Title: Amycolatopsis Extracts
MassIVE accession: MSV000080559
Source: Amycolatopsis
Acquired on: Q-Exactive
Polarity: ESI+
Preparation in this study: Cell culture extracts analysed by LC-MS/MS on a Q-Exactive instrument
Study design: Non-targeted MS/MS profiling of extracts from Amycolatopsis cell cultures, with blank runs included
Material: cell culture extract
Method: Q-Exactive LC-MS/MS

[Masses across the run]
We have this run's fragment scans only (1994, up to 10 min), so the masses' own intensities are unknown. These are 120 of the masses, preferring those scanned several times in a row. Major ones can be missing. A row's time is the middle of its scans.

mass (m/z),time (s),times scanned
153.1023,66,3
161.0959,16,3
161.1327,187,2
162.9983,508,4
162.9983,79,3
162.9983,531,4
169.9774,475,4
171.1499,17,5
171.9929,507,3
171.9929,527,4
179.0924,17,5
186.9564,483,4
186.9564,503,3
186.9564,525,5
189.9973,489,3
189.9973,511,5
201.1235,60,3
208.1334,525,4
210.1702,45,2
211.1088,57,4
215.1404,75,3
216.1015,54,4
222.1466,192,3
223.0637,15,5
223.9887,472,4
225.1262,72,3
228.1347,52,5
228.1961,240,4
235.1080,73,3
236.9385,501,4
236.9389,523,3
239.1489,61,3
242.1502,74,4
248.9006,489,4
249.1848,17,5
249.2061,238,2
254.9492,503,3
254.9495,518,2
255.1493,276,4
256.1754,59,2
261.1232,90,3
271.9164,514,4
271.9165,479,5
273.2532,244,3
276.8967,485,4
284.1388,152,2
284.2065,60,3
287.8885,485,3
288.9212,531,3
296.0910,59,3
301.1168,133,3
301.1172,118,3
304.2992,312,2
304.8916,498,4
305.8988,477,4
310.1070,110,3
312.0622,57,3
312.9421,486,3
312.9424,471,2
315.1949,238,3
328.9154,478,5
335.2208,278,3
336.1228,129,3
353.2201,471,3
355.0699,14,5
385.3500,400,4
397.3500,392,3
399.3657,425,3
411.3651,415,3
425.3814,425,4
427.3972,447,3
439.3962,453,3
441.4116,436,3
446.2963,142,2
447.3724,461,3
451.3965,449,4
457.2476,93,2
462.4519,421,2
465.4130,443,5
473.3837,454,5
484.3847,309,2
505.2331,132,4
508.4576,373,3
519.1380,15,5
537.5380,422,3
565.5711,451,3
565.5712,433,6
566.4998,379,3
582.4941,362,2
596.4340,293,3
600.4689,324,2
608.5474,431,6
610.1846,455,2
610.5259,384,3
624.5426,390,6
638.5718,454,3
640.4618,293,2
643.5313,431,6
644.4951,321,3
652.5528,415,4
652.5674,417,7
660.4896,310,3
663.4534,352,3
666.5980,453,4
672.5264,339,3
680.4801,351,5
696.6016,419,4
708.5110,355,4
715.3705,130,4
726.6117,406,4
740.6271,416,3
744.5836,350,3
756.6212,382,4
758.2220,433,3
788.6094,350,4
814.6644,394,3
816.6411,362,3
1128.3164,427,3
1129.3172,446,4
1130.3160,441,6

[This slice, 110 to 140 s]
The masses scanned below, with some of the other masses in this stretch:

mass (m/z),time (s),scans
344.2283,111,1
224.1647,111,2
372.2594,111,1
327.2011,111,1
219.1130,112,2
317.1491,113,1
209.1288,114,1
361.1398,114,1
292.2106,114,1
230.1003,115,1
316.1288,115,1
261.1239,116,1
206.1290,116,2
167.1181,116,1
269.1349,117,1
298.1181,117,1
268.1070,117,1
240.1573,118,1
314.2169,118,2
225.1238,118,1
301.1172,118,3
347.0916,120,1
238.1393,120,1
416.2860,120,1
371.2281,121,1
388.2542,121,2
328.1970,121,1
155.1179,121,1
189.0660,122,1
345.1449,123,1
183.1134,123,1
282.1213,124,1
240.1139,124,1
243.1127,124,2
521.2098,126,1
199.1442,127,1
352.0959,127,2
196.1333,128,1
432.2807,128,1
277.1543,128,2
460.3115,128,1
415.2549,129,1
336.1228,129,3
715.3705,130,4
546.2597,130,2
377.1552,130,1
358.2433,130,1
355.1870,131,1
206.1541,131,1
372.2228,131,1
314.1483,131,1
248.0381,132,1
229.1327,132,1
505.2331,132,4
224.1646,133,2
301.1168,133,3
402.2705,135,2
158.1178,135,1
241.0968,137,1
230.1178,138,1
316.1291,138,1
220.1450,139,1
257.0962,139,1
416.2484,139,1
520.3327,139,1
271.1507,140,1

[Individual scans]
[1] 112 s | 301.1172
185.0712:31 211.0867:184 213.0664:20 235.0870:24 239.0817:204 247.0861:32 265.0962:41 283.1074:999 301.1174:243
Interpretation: Tentatively 3,4,5-trihydroxy-1-(9H-pyrido[3,4-b]indol-1-yl)pentan-1-one, O=C(CC(O)C(O)CO)c1nccc2c1[nH]c1ccccc12 (C16H16N2O4, [M+H]+). Class: Harmala alkaloids.
Assigned peaks: 211.0867 C13H11N2O+ (C3H6O3 lost) | 239.0817 C14H11N2O2+ (C2H6O2 lost) | 265.0962 C16H13N2O2+ (2 H2O lost) | 283.1074 C16H15N2O3+ (H2O lost) | 301.1174 precursor
Candidates for C16H16N2O4 [M+H]+, with the chance of each: 3,4,5-trihydroxy-1-(9H-pyrido[3,4-b]indol-1-yl)pentan-1-one, O=C(CC(O)C(O)CO)c1nccc2c1[nH]c1ccccc12, p=64% | 3,4,5-trihydroxy-2-(9H-pyrido[3,4-b]indol-1-yl)pentanal, O=CC(c1nccc2c1[nH]c1ccccc12)C(O)C(O)CO, p=3% | something else, p=33%

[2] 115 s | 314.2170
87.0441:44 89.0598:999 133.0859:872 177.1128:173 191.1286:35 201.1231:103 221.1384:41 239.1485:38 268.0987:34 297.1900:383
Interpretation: Likely formula C13H28O7 ([M+NH4]+, ion C13H32NO7+). Class: Organooxygen compounds.
Assigned peaks: 87.0441 C4H7O2+ | 89.0598 C4H9O2+ | 133.0859 C6H13O3+ | 221.1384 C10H21O5+ | 297.1900 C13H29O7+ (NH3 lost)

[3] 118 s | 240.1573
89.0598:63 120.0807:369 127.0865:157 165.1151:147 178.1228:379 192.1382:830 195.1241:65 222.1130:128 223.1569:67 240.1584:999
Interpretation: Low-mass fragments fit 89.0598 C4H9O2+.

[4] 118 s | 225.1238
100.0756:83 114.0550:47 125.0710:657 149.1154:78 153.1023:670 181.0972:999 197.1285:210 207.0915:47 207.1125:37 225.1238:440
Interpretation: Composition C11H17N2O3+; not identified further.
Assigned peaks: 100.0756 C5H10NO+ | 114.0550 C5H8NO2+ | 125.0710 C6H9N2O+ | 153.1023 C8H13N2O+ (C3H4O2 lost) | 181.0972 C9H13N2O2+ (C2H4O lost) | 197.1285 C10H17N2O2+ (CO lost) | 225.1238 precursor

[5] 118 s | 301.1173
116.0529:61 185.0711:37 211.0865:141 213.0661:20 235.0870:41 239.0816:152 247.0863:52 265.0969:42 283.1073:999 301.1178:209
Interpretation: Tentatively 3,4,5-trihydroxy-1-(9H-pyrido[3,4-b]indol-1-yl)pentan-1-one, O=C(CC(O)C(O)CO)c1nccc2c1[nH]c1ccccc12 (C16H16N2O4, [M+H]+).
Assigned peaks: 211.0865 C13H11N2O+ (C3H6O3 lost) | 235.0870 C15H11N2O+ | 239.0816 C14H11N2O2+ (C2H6O2 lost) | 247.0863 C16H11N2O+ (3 H2O lost) | 265.0969 C16H13N2O2+ (2 H2O lost) | 283.1073 C16H15N2O3+ (H2O lost) | 301.1178 precursor
Candidates for C16H16N2O4 [M+H]+, with the chance of each: 3,4,5-trihydroxy-1-(9H-pyrido[3,4-b]indol-1-yl)pentan-1-one, O=C(CC(O)C(O)CO)c1nccc2c1[nH]c1ccccc12, p=64% | 3,4,5-trihydroxy-2-(9H-pyrido[3,4-b]indol-1-yl)pentanal, O=CC(c1nccc2c1[nH]c1ccccc12)C(O)C(O)CO, p=3% | something else, p=33%

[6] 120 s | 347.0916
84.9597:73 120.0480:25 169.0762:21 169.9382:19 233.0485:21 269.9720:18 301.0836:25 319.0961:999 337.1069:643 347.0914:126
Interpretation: Ion formula probably C21H15O5+.
Assigned peaks: 319.0961 C20H15O4+ (CO lost) | 347.0914 precursor

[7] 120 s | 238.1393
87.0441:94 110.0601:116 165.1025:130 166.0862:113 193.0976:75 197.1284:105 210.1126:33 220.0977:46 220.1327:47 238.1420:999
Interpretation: Low-mass fragments fit 87.0441 C4H7O2+.

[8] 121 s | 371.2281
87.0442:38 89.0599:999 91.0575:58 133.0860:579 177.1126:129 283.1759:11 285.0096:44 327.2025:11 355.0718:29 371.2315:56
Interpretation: C16H34O9, seen as [M+H]+; assigned to Octaethylene glycol, OCCOCCOCCOCCOCCOCCOCCOCCO.
Assigned peaks: 89.0599 C4H9O2+ (piece *CCOCCO) | 133.0860 C6H13O3+ (piece *CCOCCOCCO) | 177.1126 C8H17O4+ (piece *CCOCCOCCOCCO) | 371.2315 precursor
Candidates for C16H34O9 [M+H]+, with the chance of each: Octaethylene glycol, OCCOCCOCCOCCOCCOCCOCCOCCO, p=92% | something else, p=8%

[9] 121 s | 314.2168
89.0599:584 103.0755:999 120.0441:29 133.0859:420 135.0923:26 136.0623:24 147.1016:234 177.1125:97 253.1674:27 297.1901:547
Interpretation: [M+NH4]+ of C13H28O7, probably hexaethylene glycol monomethyl ether, COCCOCCOCCOCCOCCOCCO.
Assigned peaks: 89.0599 C4H9O2+ | 103.0755 C5H11O2+ (piece *CCOCCOC) | 133.0859 C6H13O3+ | 147.1016 C7H15O3+ (piece *CCOCCOCCOC) | 297.1901 C13H29O7+ (NH3 lost)
Candidates for C13H28O7 [M+NH4]+, with the chance of each: hexaethylene glycol monomethyl ether, COCCOCCOCCOCCOCCOCCO, p=80% | something else, p=20%

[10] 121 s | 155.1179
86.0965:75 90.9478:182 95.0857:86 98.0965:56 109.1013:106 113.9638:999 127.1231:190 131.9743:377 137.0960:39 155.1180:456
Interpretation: Ion formula probably C8H15N2O+. The call may need more than this one scan. Much of the strong signal is not assigned to this ion.

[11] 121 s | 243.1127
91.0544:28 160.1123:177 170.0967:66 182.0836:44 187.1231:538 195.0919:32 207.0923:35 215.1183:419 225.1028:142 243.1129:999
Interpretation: Composition C14H15N2O2+; not identified further.
Assigned peaks: 91.0544 C7H7+ | 160.1123 C11H14N+ (C3HNO2 lost) | 170.0967 C12H12N+ (C2H3NO2 lost) | 187.1231 C12H15N2+ (C2O2 lost) | 195.0919 C13H11N2+ (CH4O2 lost) | 207.0923 C14H11N2+ (2 H2O lost) | 215.1183 C13H15N2O+ (CO lost) | 225.1028 C14H13N2O+ (H2O lost) | 243.1129 precursor

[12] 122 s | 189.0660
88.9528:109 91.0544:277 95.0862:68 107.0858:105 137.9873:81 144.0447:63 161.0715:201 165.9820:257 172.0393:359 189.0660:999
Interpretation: Likely formula C10H8N2O2 ([M+H]+, ion C10H9N2O2+).
Assigned peaks: 91.0544 C7H7+ (C3H2N2O2 lost) | 144.0447 C9H6NO+ (CH3NO lost) | 161.0715 C9H9N2O+ (CO lost) | 172.0393 C10H6NO2+ (NH3 lost) | 189.0660 precursor

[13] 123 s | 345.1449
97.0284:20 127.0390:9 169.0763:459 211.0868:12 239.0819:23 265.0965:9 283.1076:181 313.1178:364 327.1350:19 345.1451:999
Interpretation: Likely formula C18H20N2O5 ([M+H]+, ion C18H21N2O5+).
Assigned peaks: 97.0284 C5H5O2+ | 169.0763 C11H9N2+ | 239.0819 C14H11N2O2+ | 283.1076 C16H15N2O3+ (C2H6O2 lost) | 313.1178 C17H17N2O4+ (CH4O lost) | 327.1350 C18H19N2O4+ (H2O lost) | 345.1451 precursor

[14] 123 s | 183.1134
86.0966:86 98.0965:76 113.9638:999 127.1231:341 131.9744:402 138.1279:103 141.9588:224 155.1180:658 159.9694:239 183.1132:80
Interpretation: Ion formula probably C9H15N2O2+. The call may need more than this one scan. Much of the strong signal is not assigned to this ion.

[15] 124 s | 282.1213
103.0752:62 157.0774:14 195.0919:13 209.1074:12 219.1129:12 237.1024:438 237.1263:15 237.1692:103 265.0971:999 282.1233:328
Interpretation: Likely formula C16H15N3O2 ([M+H]+, ion C16H16N3O2+).
Assigned peaks: 237.1024 C15H13N2O+ (CH3NO lost) | 265.0971 C16H13N2O2+ (NH3 lost) | 282.1233 precursor
Candidates for C16H15N3O2 [M+H]+, with the chance of each: O=C1NC(=Cc2c[nH]c3ccccc23)C(=O)N2CCCC12, p=27% | something else, p=73%

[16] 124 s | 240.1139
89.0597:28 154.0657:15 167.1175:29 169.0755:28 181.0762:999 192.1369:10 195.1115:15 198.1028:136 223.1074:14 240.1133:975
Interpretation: Likely formula C14H13N3O ([M+H]+, ion C14H14N3O+).
Assigned peaks: 181.0762 C12H9N2+ (C2H5NO lost) | 198.1028 C12H12N3+ (C2H2O lost) | 240.1133 precursor
Candidates for C14H13N3O [M+H]+, with the chance of each: CC(=O)NCc1nccc2c1[nH]c1ccccc12 (in silico), p=10% | N-(4-quinoxalin-6-ylbut-3-ynyl)acetamide, CC(=O)NCCC#Cc1ccc2nccnc2c1, p=5% | N-(4-quinoxalin-2-ylbut-3-ynyl)acetamide, CC(=O)NCCC#Cc1cnc2ccccc2n1, p=4% | something else, p=81%

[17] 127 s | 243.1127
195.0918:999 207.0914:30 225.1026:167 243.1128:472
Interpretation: Tentatively Fusarindole C, OCCC(O)c1nccc2c1[nH]c1ccccc12 (C14H14N2O2, [M+H]+).
Assigned peaks: 195.0918 C13H11N2+ (CH4O2 lost) | 225.1026 C14H13N2O+ (H2O lost) | 243.1128 precursor
Candidates for C14H14N2O2 [M+H]+, with the chance of each: Fusarindole C, OCCC(O)c1nccc2c1[nH]c1ccccc12, p=67% | something else, p=33%

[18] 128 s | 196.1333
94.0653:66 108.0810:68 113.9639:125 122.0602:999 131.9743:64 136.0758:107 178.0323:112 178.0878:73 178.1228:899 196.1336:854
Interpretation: Composition C11H18NO2+; not identified further.
Assigned peaks: 94.0653 C6H8N+ | 108.0810 C7H10N+ (C4H8O2 lost) | 122.0602 C7H8NO+ (C4H10O lost) | 136.0758 C8H10NO+ (C3H8O lost) | 178.1228 C11H16NO+ (H2O lost) | 196.1336 precursor

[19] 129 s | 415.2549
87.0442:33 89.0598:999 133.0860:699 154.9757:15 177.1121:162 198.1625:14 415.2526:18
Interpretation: C18H38O10, seen as [M+H]+; assigned to Nonaethylene glycol, OCCOCCOCCOCCOCCOCCOCCOCCOCCO. Class: Organooxygen compounds.
Assigned peaks: 89.0598 C4H9O2+ (piece *CCOCCO) | 133.0860 C6H13O3+ (piece *CCOCCOCCO) | 177.1121 C8H17O4+ (piece *CCOCCOCCOCCO) | 415.2526 precursor
Candidates for C18H38O10 [M+H]+, with the chance of each: Nonaethylene glycol, OCCOCCOCCOCCOCCOCCOCCOCCOCCO, p=92% | something else, p=8%

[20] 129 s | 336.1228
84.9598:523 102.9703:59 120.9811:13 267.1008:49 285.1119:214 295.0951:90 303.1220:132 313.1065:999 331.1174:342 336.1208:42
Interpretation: Likely calcium adduct ion: CaC14H22N3O4+.

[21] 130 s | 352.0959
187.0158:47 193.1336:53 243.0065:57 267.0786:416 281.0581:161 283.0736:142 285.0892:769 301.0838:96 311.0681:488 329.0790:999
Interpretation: Likely iron adduct ion: FeC14H22N3O4+. A better scan would help confirm this.

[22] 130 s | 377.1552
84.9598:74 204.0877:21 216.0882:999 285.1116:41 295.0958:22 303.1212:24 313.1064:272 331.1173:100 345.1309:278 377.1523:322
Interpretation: Ion formula probably C16H21N6O5+.
Assigned peaks: 216.0882 C10H10N5O+ | 345.1309 C15H17N6O4+ (CH4O lost)
Candidates for C16H20N6O5 [M+H]+, with the chance of each: COC(=O)NC(CCc1c(C)nc2n(C)c3nc[nH]c3c(=O)n12)C(=O)OC, p=49% | something else, p=51%

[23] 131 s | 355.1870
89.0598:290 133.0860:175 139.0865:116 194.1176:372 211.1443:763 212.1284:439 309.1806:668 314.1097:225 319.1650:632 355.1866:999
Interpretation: Likely formula C17H26N2O6 ([M+H]+, ion C17H27N2O6+).
Assigned peaks: 89.0598 C4H9O2+ | 133.0860 C6H13O3+ | 139.0865 C7H11N2O+ | 194.1176 C11H16NO2+ | 211.1443 C11H19N2O2+ | 212.1284 C11H18NO3+ | 309.1806 C16H25N2O4+ (CH2O2 lost) | 319.1650 C17H23N2O4+ (2 H2O lost) | 355.1866 precursor
Candidates for C17H26N2O6 [M+H]+, with the chance of each: CC(C)CC1C(=O)N2CCCC2C2(O)OC(C(=O)O)(C(C)C)C(=O)N12, p=27% | something else, p=73%

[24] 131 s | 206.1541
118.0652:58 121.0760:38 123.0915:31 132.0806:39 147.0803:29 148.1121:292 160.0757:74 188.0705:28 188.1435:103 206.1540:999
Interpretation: Composition C13H20NO+; not identified further.
Assigned peaks: 118.0652 C8H8N+ (C5H12O lost) | 132.0806 C9H10N+ (C4H10O lost) | 147.0803 C10H11O+ (C3H9N lost) | 148.1121 C10H14N+ (C3H6O lost) | 188.1435 C13H18N+ (H2O lost) | 206.1540 precursor

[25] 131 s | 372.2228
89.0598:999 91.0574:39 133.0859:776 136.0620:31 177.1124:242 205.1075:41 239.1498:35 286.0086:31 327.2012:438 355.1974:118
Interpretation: Likely formula C15H30O9 ([M+NH4]+, ion C15H34NO9+).
Assigned peaks: 89.0598 C4H9O2+ | 133.0859 C6H13O3+ | 177.1124 C8H17O4+ | 327.2012 C14H31O8+ (CH3NO lost) | 355.1974 C15H31O9+ (NH3 lost)
Candidates for C15H30O9 [M+NH4]+, with the chance of each: O=COCCOCCOCCOCCOCCOCCOCCO (in silico), p=22% | O=C(O)CCOCCOCCOCCOCCOCCOCCO, p=5% | something else, p=73%

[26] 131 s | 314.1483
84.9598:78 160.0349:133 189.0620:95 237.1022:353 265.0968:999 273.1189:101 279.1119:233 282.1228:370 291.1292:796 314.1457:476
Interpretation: Ion formula probably C17H20N3O3+.
Assigned peaks: 237.1022 C15H13N2O+ (C2H7NO2 lost) | 265.0968 C16H13N2O2+ | 279.1119 C17H15N2O2+ (H2O + NH3 lost) | 282.1228 C16H16N3O2+ (CH4O lost)

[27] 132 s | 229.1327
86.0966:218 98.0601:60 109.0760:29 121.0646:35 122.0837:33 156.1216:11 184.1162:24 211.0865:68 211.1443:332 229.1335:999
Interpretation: Low-mass fragments fit 109.0760 C6H9N2+, 86.0966 C5H12N+.

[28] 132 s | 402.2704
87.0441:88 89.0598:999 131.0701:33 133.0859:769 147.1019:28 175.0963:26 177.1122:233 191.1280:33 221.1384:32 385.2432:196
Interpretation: Likely formula C17H36O9 ([M+NH4]+, ion C17H40NO9+).
Assigned peaks: 87.0441 C4H7O2+ | 89.0598 C4H9O2+ | 133.0859 C6H13O3+ | 177.1122 C8H17O4+ | 385.2432 C17H37O9+ (NH3 lost)
Candidates for C17H36O9 [M+NH4]+, with the chance of each: COCCOCCOCCOCCOCCOCCOCCOCCO, p=23% | OCCOCCOCCOCCCOCCOCCOCCOCCO (in silico), p=6% | OCCOCCOCCCOCCOCCOCCOCCOCCO (in silico), p=3% | something else, p=68%

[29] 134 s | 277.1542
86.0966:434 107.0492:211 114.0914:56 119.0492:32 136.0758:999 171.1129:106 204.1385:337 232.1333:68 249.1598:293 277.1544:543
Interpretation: C15H20N2O3, seen as [M+H]+. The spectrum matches Cyclo(Tyr-Leu), CC(C)CC1NC(=O)C(Cc2ccc(O)cc2)NC1=O (MSI level 2). No standard was run, so an isomer is possible.
Assigned peaks: 86.0966 C5H12N+ | 107.0492 C7H7O+ | 114.0914 C6H12NO+ | 119.0492 C8H7O+ | 136.0758 C8H10NO+ | 171.1129 C8H15N2O2+ | 204.1385 C13H18NO+ (C2H3NO2 lost) | 232.1333 C14H18NO2+ (CH3NO lost) | 249.1598 C14H21N2O2+ (CO lost) | 277.1544 precursor

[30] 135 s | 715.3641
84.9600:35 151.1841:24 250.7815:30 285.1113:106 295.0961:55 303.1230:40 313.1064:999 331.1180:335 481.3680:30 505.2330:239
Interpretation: Formula candidates: C41H56NaO7S+ 0.10.

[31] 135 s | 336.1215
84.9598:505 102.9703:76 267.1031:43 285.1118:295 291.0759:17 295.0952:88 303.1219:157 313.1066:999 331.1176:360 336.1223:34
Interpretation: Likely calcium adduct ion: CaC14H22N3O4+.

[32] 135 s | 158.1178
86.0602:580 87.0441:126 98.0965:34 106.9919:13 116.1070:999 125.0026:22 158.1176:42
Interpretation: Likely formula C8H15NO2 ([M+H]+, ion C8H16NO2+).
Assigned peaks: 86.0602 C4H8NO+ (C4H8O lost) | 87.0441 C4H7O2+ (C4H9N lost) | 116.1070 C6H14NO+ (C2H2O lost) | 158.1176 precursor

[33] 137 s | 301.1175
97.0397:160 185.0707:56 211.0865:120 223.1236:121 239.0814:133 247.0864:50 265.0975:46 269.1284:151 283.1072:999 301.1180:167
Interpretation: Tentatively 3,4,5-trihydroxy-1-(9H-pyrido[3,4-b]indol-1-yl)pentan-1-one, O=C(CC(O)C(O)CO)c1nccc2c1[nH]c1ccccc12 (C16H16N2O4, [M+H]+).
Assigned peaks: 97.0397 C4H5N2O+ | 185.0707 C11H9N2O+ | 211.0865 C13H11N2O+ (C3H6O3 lost) | 223.1236 C15H15N2+ (CH2O4 lost) | 239.0814 C14H11N2O2+ (C2H6O2 lost) | 247.0864 C16H11N2O+ (3 H2O lost) | 265.0975 C16H13N2O2+ (2 H2O lost) | 283.1072 C16H15N2O3+ (H2O lost) | 301.1180 precursor
Candidates for C16H16N2O4 [M+H]+, with the chance of each: 3,4,5-trihydroxy-1-(9H-pyrido[3,4-b]indol-1-yl)pentan-1-one, O=C(CC(O)C(O)CO)c1nccc2c1[nH]c1ccccc12, p=61% | 3,4,5-trihydroxy-2-(9H-pyrido[3,4-b]indol-1-yl)pentanal, O=CC(c1nccc2c1[nH]c1ccccc12)C(O)C(O)CO, p=3% | something else, p=36%

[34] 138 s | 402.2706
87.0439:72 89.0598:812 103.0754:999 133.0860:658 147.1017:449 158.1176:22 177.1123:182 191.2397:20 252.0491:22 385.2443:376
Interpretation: [M+NH4]+ of C17H36O9, probably COCCOCCOCCOCCOCCOCCOCCOCCO. Class: Organooxygen compounds.
Assigned peaks: 87.0439 C4H7O2+ | 89.0598 C4H9O2+ | 103.0754 C5H11O2+ (piece *CCOCCOC) | 133.0860 C6H13O3+ | 147.1017 C7H15O3+ (piece *CCOCCOCCOC) | 177.1123 C8H17O4+ | 385.2443 C17H37O9+ (NH3 lost)
Candidates for C17H36O9 [M+NH4]+, with the chance of each: COCCOCCOCCOCCOCCOCCOCCOCCO, p=77% | something else, p=23%

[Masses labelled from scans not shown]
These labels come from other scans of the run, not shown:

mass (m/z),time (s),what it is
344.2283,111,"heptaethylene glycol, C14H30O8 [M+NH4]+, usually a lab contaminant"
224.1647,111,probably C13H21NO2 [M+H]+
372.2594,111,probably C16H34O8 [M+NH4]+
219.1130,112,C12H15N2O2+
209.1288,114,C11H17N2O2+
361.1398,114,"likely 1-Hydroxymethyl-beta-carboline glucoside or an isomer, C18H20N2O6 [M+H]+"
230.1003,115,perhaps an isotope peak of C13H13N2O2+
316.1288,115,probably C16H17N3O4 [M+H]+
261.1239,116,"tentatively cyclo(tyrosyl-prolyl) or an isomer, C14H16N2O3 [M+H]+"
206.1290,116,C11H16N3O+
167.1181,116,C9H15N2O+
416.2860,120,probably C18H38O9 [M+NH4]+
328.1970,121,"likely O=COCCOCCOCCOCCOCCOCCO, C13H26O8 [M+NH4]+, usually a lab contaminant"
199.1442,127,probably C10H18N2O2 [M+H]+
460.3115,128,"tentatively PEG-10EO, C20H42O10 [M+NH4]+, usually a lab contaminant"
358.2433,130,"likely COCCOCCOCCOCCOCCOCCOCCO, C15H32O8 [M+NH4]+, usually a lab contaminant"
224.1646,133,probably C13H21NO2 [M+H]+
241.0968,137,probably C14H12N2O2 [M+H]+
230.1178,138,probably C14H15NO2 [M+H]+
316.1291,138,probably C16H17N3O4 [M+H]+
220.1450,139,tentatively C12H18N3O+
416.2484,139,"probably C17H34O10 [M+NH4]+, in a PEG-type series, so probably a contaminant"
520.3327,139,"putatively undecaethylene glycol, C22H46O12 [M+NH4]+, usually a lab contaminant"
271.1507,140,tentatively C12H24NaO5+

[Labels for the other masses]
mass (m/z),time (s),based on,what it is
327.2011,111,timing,"probably [M+H]+ of the molecule that gives 344.2283 (heptaethylene glycol), usually a lab contaminant"
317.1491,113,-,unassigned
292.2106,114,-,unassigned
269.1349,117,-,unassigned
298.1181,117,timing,probably [M+H-H2O]+ of the molecule that gives 316.1288 (C16H17N3O4)
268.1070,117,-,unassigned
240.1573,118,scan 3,unassigned
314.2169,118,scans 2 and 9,"likely hexaethylene glycol monomethyl ether, C13H28O7 [M+NH4]+, usually a lab contaminant"
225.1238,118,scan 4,C11H17N2O3+
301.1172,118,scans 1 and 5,"tentatively 3,4,5-trihydroxy-1-(9H-pyrido[3,4-b]indol-1-yl)pentan-1-one, C16H16N2O4 [M+H]+"
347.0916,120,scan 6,tentatively C21H15O5+
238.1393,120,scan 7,unassigned
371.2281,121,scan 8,"Octaethylene glycol, C16H34O9 [M+H]+, usually a lab contaminant"
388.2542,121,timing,"probably [M+NH4]+ of the molecule that gives 371.2281 (Octaethylene glycol), usually a lab contaminant"
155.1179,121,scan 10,tentatively C8H15N2O+ (the spectrum may be mixed)
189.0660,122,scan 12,probably C10H8N2O2 [M+H]+
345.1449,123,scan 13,probably C18H20N2O5 [M+H]+
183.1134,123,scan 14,tentatively C9H15N2O2+ (the spectrum may be mixed)
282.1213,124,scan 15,probably C16H15N3O2 [M+H]+
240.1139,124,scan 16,probably C14H13N3O [M+H]+
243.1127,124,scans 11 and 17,"tentatively Fusarindole C, C14H14N2O2 [M+H]+"
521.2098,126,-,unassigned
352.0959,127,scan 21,probably an iron adduct ion
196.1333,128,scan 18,C11H18NO2+
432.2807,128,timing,"probably [M+NH4]+ of the molecule that gives 415.2549 (Nonaethylene glycol), usually a lab contaminant"
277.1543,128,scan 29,"putatively Cyclo(Tyr-Leu) or an isomer, C15H20N2O3 [M+H]+"
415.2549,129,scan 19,"Nonaethylene glycol, C18H38O10 [M+H]+, usually a lab contaminant"
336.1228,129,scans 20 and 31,probably a calcium adduct ion
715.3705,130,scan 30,unassigned
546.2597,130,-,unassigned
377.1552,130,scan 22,tentatively C16H21N6O5+
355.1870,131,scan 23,probably C17H26N2O6 [M+H]+
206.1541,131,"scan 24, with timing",probably [M+H-H2O]+ of the molecule that gives 224.1646 (C13H21NO2)
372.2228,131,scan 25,"probably C15H30O9 [M+NH4]+, in a PEG-type series, so probably a contaminant"
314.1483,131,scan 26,tentatively C17H20N3O3+
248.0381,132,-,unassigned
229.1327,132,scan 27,unassigned
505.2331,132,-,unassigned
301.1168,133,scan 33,"tentatively 3,4,5-trihydroxy-1-(9H-pyrido[3,4-b]indol-1-yl)pentan-1-one, C16H16N2O4 [M+H]+"
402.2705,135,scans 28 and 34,"likely COCCOCCOCCOCCOCCOCCOCCOCCO, C17H36O9 [M+NH4]+, usually a lab contaminant"
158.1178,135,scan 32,probably C8H15NO2 [M+H]+
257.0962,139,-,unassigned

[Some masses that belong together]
- At 111 s, 2 masses probably come from one molecule, heptaethylene glycol (C14H30O8), usually a lab contaminant: 344.2283 [M+NH4]+ and 327.2011 [M+H]+.
- At 115 s, 2 masses probably come from one molecule, C16H17N3O4: 316.1288 [M+H]+ and 298.1181 [M+H-H2O]+.
- At 121 s, 2 masses probably come from one molecule, Octaethylene glycol (C16H34O9), usually a lab contaminant: 371.2281 [M+H]+ and 388.2542 [M+NH4]+.
- At 129 s, 2 masses probably come from one molecule, Nonaethylene glycol (C18H38O10), usually a lab contaminant: 415.2549 [M+H]+ and 432.2807 [M+NH4]+.
- At 133 s, 2 masses probably come from one molecule, C13H21NO2: 224.1646 [M+H]+ and 206.1541 [M+H-H2O]+.